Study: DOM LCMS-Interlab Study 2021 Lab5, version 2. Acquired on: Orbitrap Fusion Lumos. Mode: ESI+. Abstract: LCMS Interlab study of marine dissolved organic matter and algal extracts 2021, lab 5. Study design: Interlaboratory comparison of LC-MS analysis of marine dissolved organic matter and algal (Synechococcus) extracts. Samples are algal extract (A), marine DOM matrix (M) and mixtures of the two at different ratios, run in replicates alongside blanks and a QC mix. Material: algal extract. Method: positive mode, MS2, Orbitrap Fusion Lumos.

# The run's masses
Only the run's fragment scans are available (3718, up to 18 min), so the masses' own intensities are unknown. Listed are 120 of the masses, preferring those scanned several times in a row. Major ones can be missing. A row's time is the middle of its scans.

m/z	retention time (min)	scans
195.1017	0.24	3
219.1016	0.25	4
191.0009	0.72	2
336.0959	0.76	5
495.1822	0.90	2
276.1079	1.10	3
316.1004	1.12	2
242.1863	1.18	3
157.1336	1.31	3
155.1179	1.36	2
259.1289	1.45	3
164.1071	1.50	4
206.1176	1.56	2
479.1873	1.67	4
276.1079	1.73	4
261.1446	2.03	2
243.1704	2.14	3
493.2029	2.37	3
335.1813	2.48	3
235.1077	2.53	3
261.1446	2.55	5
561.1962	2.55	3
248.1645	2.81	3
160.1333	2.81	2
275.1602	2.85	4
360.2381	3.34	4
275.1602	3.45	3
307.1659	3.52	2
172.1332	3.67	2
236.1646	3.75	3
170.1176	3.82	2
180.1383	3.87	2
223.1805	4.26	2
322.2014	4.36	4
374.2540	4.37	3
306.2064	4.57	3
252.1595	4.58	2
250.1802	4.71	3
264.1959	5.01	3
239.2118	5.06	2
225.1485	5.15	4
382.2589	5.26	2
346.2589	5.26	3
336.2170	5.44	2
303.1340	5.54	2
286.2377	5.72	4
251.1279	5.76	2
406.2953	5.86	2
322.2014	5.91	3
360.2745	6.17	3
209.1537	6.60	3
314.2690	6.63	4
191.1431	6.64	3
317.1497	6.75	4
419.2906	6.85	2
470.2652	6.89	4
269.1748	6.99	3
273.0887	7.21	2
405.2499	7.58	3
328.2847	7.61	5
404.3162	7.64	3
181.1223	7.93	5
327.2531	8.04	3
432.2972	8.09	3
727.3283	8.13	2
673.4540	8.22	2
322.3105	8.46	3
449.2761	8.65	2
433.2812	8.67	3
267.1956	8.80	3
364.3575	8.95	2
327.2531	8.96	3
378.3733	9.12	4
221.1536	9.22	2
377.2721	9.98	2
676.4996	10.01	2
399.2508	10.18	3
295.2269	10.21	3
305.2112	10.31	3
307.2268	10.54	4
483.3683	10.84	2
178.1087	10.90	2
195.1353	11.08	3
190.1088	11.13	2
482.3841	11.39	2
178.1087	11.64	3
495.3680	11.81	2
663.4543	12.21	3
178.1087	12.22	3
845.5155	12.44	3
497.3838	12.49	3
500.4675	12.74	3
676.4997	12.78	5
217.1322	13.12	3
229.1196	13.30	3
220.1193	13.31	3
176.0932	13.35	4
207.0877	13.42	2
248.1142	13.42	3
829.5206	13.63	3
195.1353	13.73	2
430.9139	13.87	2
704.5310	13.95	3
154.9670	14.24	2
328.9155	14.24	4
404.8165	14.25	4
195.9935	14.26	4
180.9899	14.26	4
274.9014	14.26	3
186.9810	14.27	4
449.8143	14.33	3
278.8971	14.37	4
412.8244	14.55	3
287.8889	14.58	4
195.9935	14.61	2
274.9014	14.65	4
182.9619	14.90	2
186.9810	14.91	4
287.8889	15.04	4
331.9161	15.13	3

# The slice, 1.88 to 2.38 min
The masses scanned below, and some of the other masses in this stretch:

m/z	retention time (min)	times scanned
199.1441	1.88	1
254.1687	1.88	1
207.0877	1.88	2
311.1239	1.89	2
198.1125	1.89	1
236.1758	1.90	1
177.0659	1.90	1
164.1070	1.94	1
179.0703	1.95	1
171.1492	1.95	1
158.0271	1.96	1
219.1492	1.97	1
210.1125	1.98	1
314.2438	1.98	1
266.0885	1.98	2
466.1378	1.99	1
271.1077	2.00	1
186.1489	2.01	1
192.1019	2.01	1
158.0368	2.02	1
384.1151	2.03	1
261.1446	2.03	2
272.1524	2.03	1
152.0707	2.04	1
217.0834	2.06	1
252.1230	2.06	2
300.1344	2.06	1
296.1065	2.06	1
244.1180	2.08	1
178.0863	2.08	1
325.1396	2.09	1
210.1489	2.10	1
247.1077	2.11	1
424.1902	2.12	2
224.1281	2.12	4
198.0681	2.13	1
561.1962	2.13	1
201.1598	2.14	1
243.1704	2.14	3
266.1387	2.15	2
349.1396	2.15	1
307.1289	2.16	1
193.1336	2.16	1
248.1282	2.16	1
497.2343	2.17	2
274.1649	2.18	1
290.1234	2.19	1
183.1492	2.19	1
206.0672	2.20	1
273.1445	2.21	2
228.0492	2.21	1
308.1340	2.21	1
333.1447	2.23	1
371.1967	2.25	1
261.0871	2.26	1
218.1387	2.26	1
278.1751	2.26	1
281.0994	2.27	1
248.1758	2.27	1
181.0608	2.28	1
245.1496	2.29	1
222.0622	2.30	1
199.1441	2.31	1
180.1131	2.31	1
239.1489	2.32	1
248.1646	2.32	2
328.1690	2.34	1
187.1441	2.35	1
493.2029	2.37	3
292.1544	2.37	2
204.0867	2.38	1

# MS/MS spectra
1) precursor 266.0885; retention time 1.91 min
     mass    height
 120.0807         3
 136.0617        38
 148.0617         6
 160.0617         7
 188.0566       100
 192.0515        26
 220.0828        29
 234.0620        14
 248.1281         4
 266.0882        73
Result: Likely formula C10H11N5O4 ([M+H]+, ion C10H12N5O4+). Likely class: Carboxylic acids and derivatives.
Structure candidates for C10H11N5O4 [M+H]+, most likely first: COC(=O)CC(Nc1ncnc2nc[nH]c12)C(=O)O (in silico): 10% | 2-(7H-purin-6-ylamino)pentanedioic acid, O=C(O)CCC(Nc1ncnc2nc[nH]c12)C(=O)O: 4% | not listed: 86%
Peak assignments: 136.0617 C5H6N5+ | 148.0617 C6H6N5+ | 160.0617 C7H6N5+ | 188.0566 C8H6N5O+ (loss of C2H6O3) | 192.0515 C7H6N5O2+ (loss of C3H6O2) | 220.0828 C9H10N5O2+ (loss of CH2O2) | 234.0620 C9H8N5O3+ (loss of CH4O) | 266.0882 C10H12N5O4+ (precursor)

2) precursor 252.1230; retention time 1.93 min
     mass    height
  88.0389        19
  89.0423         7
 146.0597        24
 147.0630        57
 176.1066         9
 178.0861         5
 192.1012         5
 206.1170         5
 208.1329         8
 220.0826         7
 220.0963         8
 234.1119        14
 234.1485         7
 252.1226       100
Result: Likely formula C13H17NO4 ([M+H]+, ion C13H18NO4+).
Peak assignments: 88.0389 C3H6NO2+ | 146.0597 C9H8NO+ | 176.1066 C11H14NO+ (loss of C2H4O3) | 178.0861 C10H12NO2+ (loss of C3H6O2) | 192.1012 C11H14NO2+ (loss of C2H4O2) | 206.1170 C12H16NO2+ (loss of CH2O2) | 208.1329 C12H18NO2+ (loss of CO2) | 220.0963 C12H14NO3+ (loss of CH4O) | 234.1119 C13H16NO3+ (loss of H2O) | 252.1226 C13H18NO4+ (precursor)

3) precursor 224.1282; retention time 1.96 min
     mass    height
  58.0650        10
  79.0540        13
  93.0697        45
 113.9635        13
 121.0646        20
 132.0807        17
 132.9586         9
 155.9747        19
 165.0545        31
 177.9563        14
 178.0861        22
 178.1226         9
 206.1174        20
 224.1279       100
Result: The ion is C12H18NO3+.
Peak assignments: 58.0650 C3H8N+ | 79.0540 C6H7+ | 93.0697 C7H9+ | 121.0646 C8H9O+ | 132.0807 C9H10N+ (loss of C3H8O3) | 165.0545 C9H9O3+ (loss of C3H9N) | 178.0861 C10H12NO2+ (loss of C2H6O) | 178.1226 C11H16NO+ (loss of CH2O2) | 206.1174 C12H16NO2+ (loss of H2O) | 224.1279 C12H18NO3+ (precursor)

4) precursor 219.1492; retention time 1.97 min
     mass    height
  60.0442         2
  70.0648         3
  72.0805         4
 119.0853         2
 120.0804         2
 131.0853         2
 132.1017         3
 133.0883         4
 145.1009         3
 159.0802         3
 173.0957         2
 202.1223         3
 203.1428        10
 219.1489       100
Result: Tentative composition C13H19N2O+.
Peak assignments: 60.0442 C2H6NO+ | 70.0648 C4H8N+ | 72.0805 C4H10N+ | 119.0853 C9H11+ | 120.0804 C8H10N+ (loss of C5H9NO) | 131.0853 C10H11+ (loss of C3H8N2O) | 145.1009 C11H13+ (loss of C2H6N2O) | 159.0802 C11H11O+ (loss of C2H8N2) | 173.0957 C12H13O+ (loss of CH6N2) | 202.1223 C13H16NO+ (loss of NH3) | 219.1489 C13H19N2O+ (precursor)

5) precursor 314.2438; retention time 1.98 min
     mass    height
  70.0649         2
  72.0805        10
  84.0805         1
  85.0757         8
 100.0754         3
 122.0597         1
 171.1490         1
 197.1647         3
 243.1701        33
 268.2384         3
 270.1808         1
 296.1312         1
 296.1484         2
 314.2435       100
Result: Tentative composition C16H32N3O3+.
Peak assignments: 70.0649 C4H8N+ | 72.0805 C4H10N+ | 85.0757 C4H9N2+ | 100.0754 C5H10NO+ | 197.1647 C11H21N2O+ | 243.1701 C12H23N2O3+ (loss of C4H9N) | 268.2384 C15H30N3O+ (loss of CH2O2) | 270.1808 C13H24N3O3+ (loss of C3H8) | 314.2435 C16H32N3O3+ (precursor)

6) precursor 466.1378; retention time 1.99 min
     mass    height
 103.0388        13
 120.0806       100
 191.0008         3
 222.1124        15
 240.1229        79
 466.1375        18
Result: Tentative composition C18H28NO11S+.
Structure candidates for C18H27NO11S [M+H]+, most likely first: NC(Cc1ccccc1)C(=O)OCC(O)COC1OC(CS(=O)(=O)O)C(O)C(O)C1O (in silico): 14% | not listed: 86%
Peak assignments: 103.0388 C4H7O3+ | 120.0806 C8H10N+ | 222.1124 C12H16NO3+ | 240.1229 C12H18NO4+ | 466.1375 C18H28NO11S+ (precursor)

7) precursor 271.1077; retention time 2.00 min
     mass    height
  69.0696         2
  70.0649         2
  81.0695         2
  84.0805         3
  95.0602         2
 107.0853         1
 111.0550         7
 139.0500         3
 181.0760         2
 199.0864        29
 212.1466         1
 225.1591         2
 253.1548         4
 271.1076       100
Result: Tentative composition C15H15N2O3+.
Peak assignments: 69.0696 C5H9+ | 70.0649 C4H8N+ | 81.0695 C6H9+ | 84.0805 C5H10N+ | 95.0602 C5H7N2+ | 107.0853 C8H11+ | 111.0550 C5H7N2O+ | 139.0500 C6H7N2O2+ | 181.0760 C12H9N2+ (loss of C3H6O3) | 199.0864 C12H11N2O+ (loss of C3H4O2) | 271.1076 C15H15N2O3+ (precursor)

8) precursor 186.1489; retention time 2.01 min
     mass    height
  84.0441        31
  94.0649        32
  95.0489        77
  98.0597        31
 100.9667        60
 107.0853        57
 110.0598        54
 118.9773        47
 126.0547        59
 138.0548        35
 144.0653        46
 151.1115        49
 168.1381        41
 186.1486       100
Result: Likely formula C10H19NO2 ([M+H]+, ion C10H20NO2+).
Structure candidates for C10H19NO2 [M+H]+, most likely first: Atagabalin, CC1CC(CN)(CC(=O)O)CC1C: 23% | not listed: 77%
Peak assignments: 84.0441 C4H6NO+ | 94.0649 C6H8N+ | 95.0489 C6H7O+ | 98.0597 C5H8NO+ (loss of C5H12O) | 107.0853 C8H11+ | 151.1115 C10H15O+ (loss of H2O + NH3) | 168.1381 C10H18NO+ (loss of H2O) | 186.1486 C10H20NO2+ (precursor)

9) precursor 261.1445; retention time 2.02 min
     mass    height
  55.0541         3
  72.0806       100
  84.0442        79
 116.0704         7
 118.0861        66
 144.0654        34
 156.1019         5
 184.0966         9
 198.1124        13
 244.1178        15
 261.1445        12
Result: Likely formula C11H20N2O5 ([M+H]+, ion C11H21N2O5+). Likely class: Carboxylic acids and derivatives.
Structure candidates for C11H20N2O5 [M+H]+, most likely first: COC(=O)C(N)CCC(=O)NC(C(=O)O)C(C)C (in silico): 12% | not listed: 88%
Peak assignments: 72.0806 C4H10N+ | 84.0442 C4H6NO+ | 116.0704 C5H10NO2+ | 118.0861 C5H12NO2+ | 144.0654 C6H10NO3+ | 156.1019 C8H14NO2+ | 184.0966 C9H14NO3+ (loss of C2H7NO2) | 198.1124 C10H16NO3+ (loss of CH5NO2) | 244.1178 C11H18NO5+ (loss of NH3) | 261.1445 C11H21N2O5+ (precursor)

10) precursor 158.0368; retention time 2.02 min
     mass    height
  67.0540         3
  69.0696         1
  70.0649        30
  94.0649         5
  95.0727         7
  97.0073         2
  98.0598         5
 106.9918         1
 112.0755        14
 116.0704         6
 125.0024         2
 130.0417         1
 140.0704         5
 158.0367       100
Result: Tentative composition C7H9ClNO+.
Peak assignments: 67.0540 C5H7+ (loss of C2H2ClNO) | 69.0696 C5H9+ (loss of C2ClNO) | 70.0649 C4H8N+ (loss of C3HClO) | 94.0649 C6H8N+ (loss of CHClO) | 98.0598 C5H8NO+ (loss of C2HCl) | 130.0417 C6H9ClN+ (loss of CO) | 158.0367 C7H9ClNO+ (precursor)

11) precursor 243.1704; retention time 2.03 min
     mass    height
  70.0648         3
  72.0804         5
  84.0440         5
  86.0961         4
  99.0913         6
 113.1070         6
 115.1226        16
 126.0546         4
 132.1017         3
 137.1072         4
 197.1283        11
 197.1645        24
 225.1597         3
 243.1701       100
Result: The ion is C12H23N2O3+.
Peak assignments: 70.0648 C4H8N+ | 72.0804 C4H10N+ | 84.0440 C4H6NO+ | 86.0961 C5H12N+ | 99.0913 C5H11N2+ | 113.1070 C6H13N2+ | 115.1226 C6H15N2+ | 126.0546 C6H8NO2+ | 132.1017 C6H14NO2+ | 137.1072 C8H13N2+ | 197.1283 C10H17N2O2+ (loss of C2H6O) | 197.1645 C11H21N2O+ (loss of CH2O2) | 225.1597 C12H21N2O2+ (loss of H2O) | 243.1701 C12H23N2O3+ (precursor)

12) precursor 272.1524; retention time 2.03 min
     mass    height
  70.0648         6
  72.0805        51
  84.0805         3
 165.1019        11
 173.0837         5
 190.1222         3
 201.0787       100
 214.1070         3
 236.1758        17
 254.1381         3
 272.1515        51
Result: Likely formula C13H22ClN3O ([M+H]+, ion C13H23ClN3O+).
Peak assignments: 70.0648 C4H8N+ | 72.0805 C4H10N+ | 165.1019 C9H13N2O+ | 173.0837 C8H14ClN2+ (loss of C5H9NO) | 201.0787 C9H14ClN2O+ (loss of C4H9N) | 236.1758 C13H22N3O+ (loss of HCl) | 272.1515 C13H23ClN3O+ (precursor)

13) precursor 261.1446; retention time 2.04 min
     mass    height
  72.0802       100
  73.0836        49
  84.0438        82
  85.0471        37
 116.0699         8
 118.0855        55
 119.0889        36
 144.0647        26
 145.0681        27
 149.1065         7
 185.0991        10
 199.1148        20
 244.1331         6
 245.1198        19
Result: Likely formula C11H20N2O5 ([M+H]+, ion C11H21N2O5+). Likely class: Carboxylic acids and derivatives.
Peak assignments: 72.0802 C4H10N+ | 84.0438 C4H6NO+ | 116.0699 C5H10NO2+ | 118.0855 C5H12NO2+ | 144.0647 C6H10NO3+ | 149.1065 C9H13N2+

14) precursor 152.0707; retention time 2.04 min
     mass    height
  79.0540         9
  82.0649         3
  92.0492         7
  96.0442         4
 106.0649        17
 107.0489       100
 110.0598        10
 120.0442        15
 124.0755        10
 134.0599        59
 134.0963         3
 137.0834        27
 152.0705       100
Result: The ion is C8H10NO2+. May be an in-source fragment.
Peak assignments: 79.0540 C6H7+ (loss of C2H3NO2) | 92.0492 C6H6N+ (loss of C2H4O2) | 96.0442 C5H6NO+ (loss of C3H4O) | 106.0649 C7H8N+ (loss of CH2O2) | 107.0489 C7H7O+ (loss of CH3NO) | 110.0598 C6H8NO+ (loss of C2H2O) | 120.0442 C7H6NO+ (loss of CH4O) | 124.0755 C7H10NO+ (loss of CO) | 134.0599 C8H8NO+ (loss of H2O) | 152.0705 C8H10NO2+ (precursor)

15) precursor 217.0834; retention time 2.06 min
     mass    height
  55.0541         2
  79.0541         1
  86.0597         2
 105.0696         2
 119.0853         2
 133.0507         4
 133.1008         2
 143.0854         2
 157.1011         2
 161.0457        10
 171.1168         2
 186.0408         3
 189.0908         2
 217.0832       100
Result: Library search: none. Candidate ion formulas, none certain: C9H9N6O+, score 0.82. The first would be C9H8N6O as [M+H]+. If C9H9N6O+: peaks explained: 161.0457 C7H5N4O+, 133.0507 C6H5N4+. Mass differences fit CH5N to 186.0408.

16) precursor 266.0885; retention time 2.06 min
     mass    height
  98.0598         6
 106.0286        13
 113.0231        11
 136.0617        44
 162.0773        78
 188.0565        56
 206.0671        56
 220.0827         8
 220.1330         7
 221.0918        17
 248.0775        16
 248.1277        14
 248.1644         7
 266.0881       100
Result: Likely formula C10H11N5O4 ([M+H]+, ion C10H12N5O4+). Likely class: Carboxylic acids and derivatives.
Peak assignments: 98.0598 C5H8NO+ | 106.0286 C6H4NO+ | 113.0231 C5H5O3+ | 136.0617 C5H6N5+ | 162.0773 C7H8N5+ | 188.0565 C8H6N5O+ (loss of C2H6O3) | 206.0671 C8H8N5O2+ (loss of C2H4O2) | 220.0827 C9H10N5O2+ (loss of CH2O2) | 248.0775 C10H10N5O3+ (loss of H2O) | 266.0881 C10H12N5O4+ (precursor)

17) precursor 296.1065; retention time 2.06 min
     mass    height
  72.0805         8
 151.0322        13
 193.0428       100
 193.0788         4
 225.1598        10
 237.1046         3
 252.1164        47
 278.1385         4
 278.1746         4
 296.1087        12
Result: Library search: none. Candidate ion formulas, none certain: C13H18N3O3S+, score 0.80. The first would be C13H17N3O3S as [M+H]+. If C13H18N3O3S+: assigned product ions: 252.1164 C12H18N3OS+, 193.0428 C9H9N2OS+, 151.0322 C7H7N2S+, 72.0805 C4H10N+. Mass differences fit CO2 to 252.1164.

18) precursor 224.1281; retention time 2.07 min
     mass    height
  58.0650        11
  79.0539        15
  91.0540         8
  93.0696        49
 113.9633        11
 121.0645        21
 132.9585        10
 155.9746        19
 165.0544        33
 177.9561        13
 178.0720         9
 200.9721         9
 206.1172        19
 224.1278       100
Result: The ion is C12H18NO3+.
Peak assignments: 58.0650 C3H8N+ | 79.0539 C6H7+ | 91.0540 C7H7+ | 93.0696 C7H9+ | 121.0645 C8H9O+ | 165.0544 C9H9O3+ (loss of C3H9N) | 206.1172 C12H16NO2+ (loss of H2O) | 224.1278 C12H18NO3+ (precursor)

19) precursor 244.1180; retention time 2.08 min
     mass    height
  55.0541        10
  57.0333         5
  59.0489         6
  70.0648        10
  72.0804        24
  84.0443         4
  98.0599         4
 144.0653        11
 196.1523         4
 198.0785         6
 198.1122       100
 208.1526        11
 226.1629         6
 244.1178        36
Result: Elutes with scan 9, and the two masses fit one molecule, C11H20N2O5, as [M+H]+ there and [M+H-NH3]+ here. That would make the ion C11H18NO5+.
Peak assignments: 55.0541 C4H7+ | 57.0333 C3H5O+ | 59.0489 C3H7O+ | 70.0648 C4H8N+ | 72.0804 C4H10N+ | 98.0599 C5H8NO+ | 144.0653 C6H10NO3+ | 198.1122 C10H16NO3+ (loss of CH2O2) | 244.1178 C11H18NO5+ (precursor)

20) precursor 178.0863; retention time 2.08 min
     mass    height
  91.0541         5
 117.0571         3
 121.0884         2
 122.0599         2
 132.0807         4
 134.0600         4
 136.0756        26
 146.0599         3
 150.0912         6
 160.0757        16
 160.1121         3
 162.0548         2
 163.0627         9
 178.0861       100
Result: Likely formula C10H11NO2 ([M+H]+, ion C10H12NO2+).
Structure candidates for C10H11NO2 [M+H]+, most likely first: 5-Hydroxytryptophol, OCCc1c[nH]c2ccc(O)cc12: 14% | not listed: 86%
Peak assignments: 91.0541 C7H7+ (loss of C3H5NO2) | 117.0571 C8H7N+• | 122.0599 C7H8NO+ (loss of C3H4O) | 132.0807 C9H10N+ (loss of CH2O2) | 134.0600 C8H8NO+ (loss of C2H4O) | 136.0756 C8H10NO+ (loss of C2H2O) | 146.0599 C9H8NO+ (loss of CH4O) | 150.0912 C9H12NO+ (loss of CO) | 160.0757 C10H10NO+ (loss of H2O) | 162.0548 C9H8NO2+ (loss of CH4) | 163.0627 C9H9NO2+• | 178.0861 C10H12NO2+ (precursor)

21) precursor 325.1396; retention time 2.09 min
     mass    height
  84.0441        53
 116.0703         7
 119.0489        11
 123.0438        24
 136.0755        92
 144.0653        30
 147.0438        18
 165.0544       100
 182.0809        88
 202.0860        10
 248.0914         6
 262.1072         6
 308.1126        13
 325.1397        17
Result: Level 3: related to the [M+H]+ ion of Glutamyltyrosine, NC(CCC(O)=NC(Cc1ccc(O)cc1)C(=O)O)C(=O)O, with +CH2 (+14.0157 Da). That gives C15H20N2O6 ([M+H]+). Likely change: one more CH2 (methylated form or homolog). The scaffold is a hypothesis.
Peak assignments: 84.0441 C4H6NO+ | 119.0489 C8H7O+ | 123.0438 C7H7O2+ | 136.0755 C8H10NO+ | 144.0653 C6H10NO3+ | 147.0438 C9H7O2+ | 165.0544 C9H9O3+ | 182.0809 C9H12NO3+ | 202.0860 C12H12NO2+ | 248.0914 C13H14NO4+ (loss of C2H7NO2) | 262.1072 C14H16NO4+ (loss of CH5NO2) | 308.1126 C15H18NO6+ (loss of NH3) | 325.1397 C15H21N2O6+ (precursor)

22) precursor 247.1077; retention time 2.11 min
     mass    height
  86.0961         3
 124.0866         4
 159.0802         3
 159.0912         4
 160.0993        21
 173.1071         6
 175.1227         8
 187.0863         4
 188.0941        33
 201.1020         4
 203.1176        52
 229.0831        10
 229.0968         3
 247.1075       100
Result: Likely formula C13H14N2O3 ([M+H]+, ion C13H15N2O3+).
Structure candidates for C13H14N2O3 [M+H]+, most likely first: CCC1(O)C(=O)OCc2cn3cc(C)nc3cc21 (in silico): 19% | not listed: 81%
Peak assignments: 159.0802 C11H11O+ (loss of C2H4N2O2) | 159.0912 C10H11N2+ (loss of C3H4O3) | 160.0993 C10H12N2+• | 173.1071 C11H13N2+ (loss of C2H2O3) | 175.1227 C11H15N2+ (loss of C2O3) | 187.0863 C11H11N2O+ (loss of C2H4O2) | 188.0941 C11H12N2O+• | 201.1020 C12H13N2O+ (loss of CH2O2) | 203.1176 C12H15N2O+ (loss of CO2) | 229.0968 C13H13N2O2+ (loss of H2O) | 247.1075 C13H15N2O3+ (precursor)

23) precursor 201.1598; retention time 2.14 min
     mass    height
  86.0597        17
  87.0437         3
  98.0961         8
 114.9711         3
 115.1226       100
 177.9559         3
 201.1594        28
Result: The ion is C10H21N2O2+.
Peak assignments: 86.0597 C4H8NO+ | 98.0961 C6H12N+ | 115.1226 C6H15N2+ (loss of C4H6O2) | 201.1594 C10H21N2O2+ (precursor)

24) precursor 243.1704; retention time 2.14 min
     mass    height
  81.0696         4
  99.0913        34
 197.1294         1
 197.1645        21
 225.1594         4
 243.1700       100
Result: The ion is C12H23N2O3+.
Peak assignments: 81.0696 C6H9+ | 99.0913 C5H11N2+ | 197.1645 C11H21N2O+ (loss of CH2O2) | 225.1594 C12H21N2O2+ (loss of H2O) | 243.1700 C12H23N2O3+ (precursor)

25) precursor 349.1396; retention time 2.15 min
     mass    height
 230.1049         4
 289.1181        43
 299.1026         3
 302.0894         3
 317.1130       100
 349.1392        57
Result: Likely formula C17H20N2O6 ([M+H]+, ion C17H21N2O6+).
Peak assignments: 289.1181 C15H17N2O4+ (loss of C2H4O2) | 317.1130 C16H17N2O5+ (loss of CH4O) | 349.1392 C17H21N2O6+ (precursor)

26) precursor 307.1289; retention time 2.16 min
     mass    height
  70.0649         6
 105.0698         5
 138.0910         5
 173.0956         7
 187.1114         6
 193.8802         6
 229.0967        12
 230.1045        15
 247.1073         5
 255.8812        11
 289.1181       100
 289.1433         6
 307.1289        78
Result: Likely formula C15H18N2O5 ([M+H]+, ion C15H19N2O5+).
Peak assignments: 70.0649 C4H8N+ | 105.0698 C8H9+ | 138.0910 C8H12NO+ | 173.0956 C12H13O+ | 187.1114 C13H15O+ | 229.0967 C13H13N2O2+ (loss of C2H6O3) | 230.1045 C13H14N2O2+• | 247.1073 C13H15N2O3+ (loss of C2H4O2) | 289.1181 C15H17N2O4+ (loss of H2O) | 307.1289 C15H19N2O5+ (precursor)

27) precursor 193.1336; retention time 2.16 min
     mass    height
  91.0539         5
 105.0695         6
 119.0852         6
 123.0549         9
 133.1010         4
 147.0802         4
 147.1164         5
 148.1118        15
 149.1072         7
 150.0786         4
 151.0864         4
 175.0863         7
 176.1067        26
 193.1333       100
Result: The ion is C11H17N2O+.
Peak assignments: 91.0539 C7H7+ | 105.0695 C8H9+ (loss of C3H8N2O) | 119.0852 C9H11+ (loss of C2H6N2O) | 123.0549 C6H7N2O+ (loss of C5H10) | 133.1010 C10H13+ (loss of CH4N2O) | 147.0802 C10H11O+ (loss of CH6N2) | 148.1118 C10H14N+ (loss of CH3NO) | 149.1072 C9H13N2+ (loss of C2H4O) | 150.0786 C8H10N2O+• | 151.0864 C8H11N2O+ (loss of C3H6) | 176.1067 C11H14NO+ (loss of NH3) | 193.1333 C11H17N2O+ (precursor)

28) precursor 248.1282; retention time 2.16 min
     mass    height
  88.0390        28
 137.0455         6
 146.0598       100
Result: Likely formula C14H17NO3 ([M+H]+, ion C14H18NO3+).
Peak assignments: 88.0390 C3H6NO2+ | 146.0598 C9H8NO+

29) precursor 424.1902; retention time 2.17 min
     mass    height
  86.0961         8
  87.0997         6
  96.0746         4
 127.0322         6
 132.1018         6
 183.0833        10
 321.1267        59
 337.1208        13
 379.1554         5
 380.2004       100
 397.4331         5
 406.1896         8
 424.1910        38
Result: The ion is C20H30N3O5S+. Likely class: Lactams.
Peak assignments: 86.0961 C5H12N+ | 127.0322 C5H7N2S+ | 132.1018 C6H14NO2+ | 183.0833 C10H15OS+ | 321.1267 C16H21N2O3S+ | 337.1208 C16H21N2O4S+ (loss of C4H9NO) | 380.2004 C19H30N3O3S+ (loss of CO2) | 424.1910 C20H30N3O5S+ (precursor)

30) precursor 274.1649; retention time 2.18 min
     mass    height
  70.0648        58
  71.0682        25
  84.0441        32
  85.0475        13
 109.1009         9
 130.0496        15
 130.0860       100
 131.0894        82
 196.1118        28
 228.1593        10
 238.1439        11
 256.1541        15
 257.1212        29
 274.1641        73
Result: Likely formula C13H23NO5 ([M+H]+, ion C13H24NO5+). Likely class: Carboxylic acids and derivatives.
Peak assignments: 70.0648 C4H8N+ | 84.0441 C4H6NO+ | 109.1009 C8H13+ | 130.0496 C5H8NO3+ | 130.0860 C6H12NO2+ | 228.1593 C12H22NO3+ (loss of CH2O2) | 238.1439 C13H20NO3+ (loss of 2 H2O) | 256.1541 C13H22NO4+ (loss of H2O) | 274.1641 C13H24NO5+ (precursor)

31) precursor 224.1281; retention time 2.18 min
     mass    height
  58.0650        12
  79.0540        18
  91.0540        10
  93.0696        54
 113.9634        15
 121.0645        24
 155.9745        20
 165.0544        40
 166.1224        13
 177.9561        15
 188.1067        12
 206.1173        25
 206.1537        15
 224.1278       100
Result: The ion is C12H18NO3+.
Peak assignments: 58.0650 C3H8N+ | 79.0540 C6H7+ | 91.0540 C7H7+ | 93.0696 C7H9+ | 121.0645 C8H9O+ | 165.0544 C9H9O3+ (loss of C3H9N) | 166.1224 C10H16NO+ (loss of C2H2O2) | 188.1067 C12H14NO+ (loss of 2 H2O) | 206.1173 C12H16NO2+ (loss of H2O) | 224.1278 C12H18NO3+ (precursor)

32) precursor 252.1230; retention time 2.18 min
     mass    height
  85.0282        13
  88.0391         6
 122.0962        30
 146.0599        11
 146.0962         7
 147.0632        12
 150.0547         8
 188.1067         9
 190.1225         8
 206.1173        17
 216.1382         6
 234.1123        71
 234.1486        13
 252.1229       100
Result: Likely formula C13H17NO4 ([M+H]+, ion C13H18NO4+).
Structure candidates for C13H17NO4 [M+H]+, most likely first: 2-(2-phenylethylamino)pentanedioic acid, O=C(O)CCC(NCCc1ccccc1)C(=O)O (in silico): 7% | Cc1cccc(C)c1NC(CCC(=O)O)C(=O)O (in silico): 3% | not listed: 90%
Peak assignments: 85.0282 C4H5O2+ | 88.0391 C3H6NO2+ | 122.0962 C8H12N+ | 146.0599 C9H8NO+ | 146.0962 C10H12N+ | 150.0547 C8H8NO2+ | 188.1067 C12H14NO+ (loss of CH2O2 + H2O) | 190.1225 C12H16NO+ (loss of CH2O3) | 206.1173 C12H16NO2+ (loss of CH2O2) | 234.1123 C13H16NO3+ (loss of H2O) | 252.1229 C13H18NO4+ (precursor)

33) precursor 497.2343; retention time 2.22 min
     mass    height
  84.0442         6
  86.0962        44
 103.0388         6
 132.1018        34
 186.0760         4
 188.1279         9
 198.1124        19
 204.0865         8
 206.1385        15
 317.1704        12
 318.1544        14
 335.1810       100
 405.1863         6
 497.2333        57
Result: Likely formula C20H36N2O12 ([M+H]+, ion C20H37N2O12+).
Peak assignments: 84.0442 C4H6NO+ | 86.0962 C5H12N+ | 103.0388 C4H7O3+ | 132.1018 C6H14NO2+ | 188.1279 C9H18NO3+ | 198.1124 C10H16NO3+ | 204.0865 C8H14NO5+ | 206.1385 C9H20NO4+ | 317.1704 C14H25N2O6+ | 318.1544 C14H24NO7+ | 335.1810 C14H27N2O7+ | 405.1863 C17H29N2O9+ (loss of C3H8O3) | 497.2333 C20H37N2O12+ (precursor)

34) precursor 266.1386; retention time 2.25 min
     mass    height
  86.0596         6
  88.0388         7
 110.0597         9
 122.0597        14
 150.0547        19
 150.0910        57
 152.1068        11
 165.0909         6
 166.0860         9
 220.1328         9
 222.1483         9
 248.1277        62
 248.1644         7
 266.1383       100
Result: The ion is C14H20NO4+.
Peak assignments: 86.0596 C4H8NO+ | 88.0388 C3H6NO2+ | 110.0597 C6H8NO+ | 122.0597 C7H8NO+ | 150.0547 C8H8NO2+ | 150.0910 C9H12NO+ | 152.1068 C9H14NO+ | 165.0909 C10H13O2+ | 166.0860 C9H12NO2+ | 220.1328 C13H18NO2+ (loss of CH2O2) | 222.1483 C13H20NO2+ (loss of CO2) | 248.1277 C14H18NO3+ (loss of H2O) | 266.1383 C14H20NO4+ (precursor)

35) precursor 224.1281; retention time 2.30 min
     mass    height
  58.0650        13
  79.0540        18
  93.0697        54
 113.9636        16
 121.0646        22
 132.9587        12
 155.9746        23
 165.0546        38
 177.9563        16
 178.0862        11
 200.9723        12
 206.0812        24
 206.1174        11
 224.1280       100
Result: The ion is C12H18NO3+.
Peak assignments: 58.0650 C3H8N+ | 79.0540 C6H7+ | 93.0697 C7H9+ | 121.0646 C8H9O+ | 165.0546 C9H9O3+ (loss of C3H9N) | 178.0862 C10H12NO2+ (loss of C2H6O) | 206.1174 C12H16NO2+ (loss of H2O) | 224.1280 C12H18NO3+ (precursor)

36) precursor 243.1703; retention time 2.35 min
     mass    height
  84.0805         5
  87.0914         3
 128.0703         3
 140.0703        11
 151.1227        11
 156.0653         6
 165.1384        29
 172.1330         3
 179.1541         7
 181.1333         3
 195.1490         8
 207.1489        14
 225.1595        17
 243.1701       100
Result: Likely formula C12H22N2O3 ([M+H]+, ion C12H23N2O3+).
Peak assignments: 84.0805 C5H10N+ | 87.0914 C4H11N2+ | 128.0703 C6H10NO2+ | 140.0703 C7H10NO2+ | 151.1227 C9H15N2+ (loss of C3H8O3) | 156.0653 C7H10NO3+ (loss of C5H13N) | 165.1384 C10H17N2+ (loss of C2H6O3) | 172.1330 C9H18NO2+ (loss of C3H5NO) | 179.1541 C11H19N2+ (loss of CH2O2 + H2O) | 181.1333 C10H17N2O+ (loss of C2H6O2) | 195.1490 C11H19N2O+ (loss of CH4O2) | 207.1489 C12H19N2O+ (loss of 2 H2O) | 225.1595 C12H21N2O2+ (loss of H2O) | 243.1701 C12H23N2O3+ (precursor)

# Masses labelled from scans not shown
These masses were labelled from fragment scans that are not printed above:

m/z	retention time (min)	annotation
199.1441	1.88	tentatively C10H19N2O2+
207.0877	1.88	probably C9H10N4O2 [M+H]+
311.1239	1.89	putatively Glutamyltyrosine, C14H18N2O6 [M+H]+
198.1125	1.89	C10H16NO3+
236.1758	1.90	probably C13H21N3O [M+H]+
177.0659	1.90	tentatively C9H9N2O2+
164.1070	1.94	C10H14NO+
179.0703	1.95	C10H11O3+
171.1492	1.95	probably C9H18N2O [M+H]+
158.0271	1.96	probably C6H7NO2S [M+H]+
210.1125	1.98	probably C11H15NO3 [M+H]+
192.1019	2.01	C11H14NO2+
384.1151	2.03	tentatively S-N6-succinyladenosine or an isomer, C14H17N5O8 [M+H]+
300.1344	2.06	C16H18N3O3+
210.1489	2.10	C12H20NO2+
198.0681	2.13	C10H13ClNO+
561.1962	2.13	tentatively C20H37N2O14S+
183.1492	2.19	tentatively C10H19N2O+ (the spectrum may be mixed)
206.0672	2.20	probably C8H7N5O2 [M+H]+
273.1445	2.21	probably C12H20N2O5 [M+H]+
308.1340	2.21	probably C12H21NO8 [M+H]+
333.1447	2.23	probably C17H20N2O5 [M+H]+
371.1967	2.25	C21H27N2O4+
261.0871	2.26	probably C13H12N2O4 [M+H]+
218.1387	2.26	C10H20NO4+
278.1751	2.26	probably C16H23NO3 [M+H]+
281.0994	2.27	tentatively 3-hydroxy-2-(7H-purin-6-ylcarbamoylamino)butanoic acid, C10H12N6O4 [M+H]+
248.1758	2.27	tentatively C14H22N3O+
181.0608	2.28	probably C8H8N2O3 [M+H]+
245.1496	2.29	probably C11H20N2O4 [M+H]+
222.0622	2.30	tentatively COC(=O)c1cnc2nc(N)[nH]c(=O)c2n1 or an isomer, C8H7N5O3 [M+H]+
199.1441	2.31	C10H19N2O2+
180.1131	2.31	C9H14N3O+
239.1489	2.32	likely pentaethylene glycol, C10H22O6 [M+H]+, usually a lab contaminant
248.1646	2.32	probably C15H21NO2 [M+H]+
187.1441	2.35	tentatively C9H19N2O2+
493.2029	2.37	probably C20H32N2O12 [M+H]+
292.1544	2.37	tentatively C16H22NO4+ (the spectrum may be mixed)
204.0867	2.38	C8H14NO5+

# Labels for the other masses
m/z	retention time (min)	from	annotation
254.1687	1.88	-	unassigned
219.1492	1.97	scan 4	tentatively C13H19N2O+
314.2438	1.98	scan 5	tentatively C16H32N3O3+
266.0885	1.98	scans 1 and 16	probably C10H11N5O4 [M+H]+
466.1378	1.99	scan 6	tentatively C18H28NO11S+
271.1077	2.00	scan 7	tentatively C15H15N2O3+
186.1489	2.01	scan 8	probably C10H19NO2 [M+H]+
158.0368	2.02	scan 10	tentatively C7H9ClNO+
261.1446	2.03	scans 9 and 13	probably C11H20N2O5 [M+H]+
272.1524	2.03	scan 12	probably C13H22ClN3O [M+H]+
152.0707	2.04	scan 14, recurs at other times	C8H10NO2+ (perhaps background, or a peak's tail)
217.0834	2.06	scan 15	unassigned
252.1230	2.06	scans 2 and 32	probably C13H17NO4 [M+H]+
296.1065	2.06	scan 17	unassigned
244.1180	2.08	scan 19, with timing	probably [M+H-NH3]+ of the molecule that gives 261.1446 (C11H20N2O5)
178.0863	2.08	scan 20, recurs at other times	probably C10H11NO2 [M+H]+ (perhaps background, or a peak's tail)
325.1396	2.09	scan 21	probably C15H20N2O6 [M+H]+
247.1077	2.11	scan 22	probably C13H14N2O3 [M+H]+
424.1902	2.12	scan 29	C20H30N3O5S+
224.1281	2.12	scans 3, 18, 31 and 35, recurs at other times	C12H18NO3+ (perhaps background, or a peak's tail)
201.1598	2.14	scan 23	C10H21N2O2+
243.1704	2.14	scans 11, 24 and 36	probably C12H22N2O3 [M+H]+
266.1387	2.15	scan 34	C14H20NO4+
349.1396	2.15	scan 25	probably C17H20N2O6 [M+H]+
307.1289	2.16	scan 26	probably C15H18N2O5 [M+H]+
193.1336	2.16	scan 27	C11H17N2O+
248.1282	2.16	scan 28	probably C14H17NO3 [M+H]+
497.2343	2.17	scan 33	probably C20H36N2O12 [M+H]+
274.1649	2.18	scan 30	probably C13H23NO5 [M+H]+
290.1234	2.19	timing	probably [M+H-H2O]+ of the molecule that gives 308.1340 (C12H21NO8)
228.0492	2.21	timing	probably [M+Na]+ of the molecule that gives 206.0672 (C8H7N5O2)
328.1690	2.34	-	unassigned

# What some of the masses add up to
- At 2.03 min, 2 masses probably come from one molecule, C11H20N2O5: 261.1446 [M+H]+ and 244.1180 [M+H-NH3]+.
- At 2.20 min, 2 masses probably come from one molecule, C8H7N5O2: 206.0672 [M+H]+ and 228.0492 [M+Na]+.
- At 2.21 min, 2 masses probably come from one molecule, C12H21NO8: 308.1340 [M+H]+ and 290.1234 [M+H-H2O]+.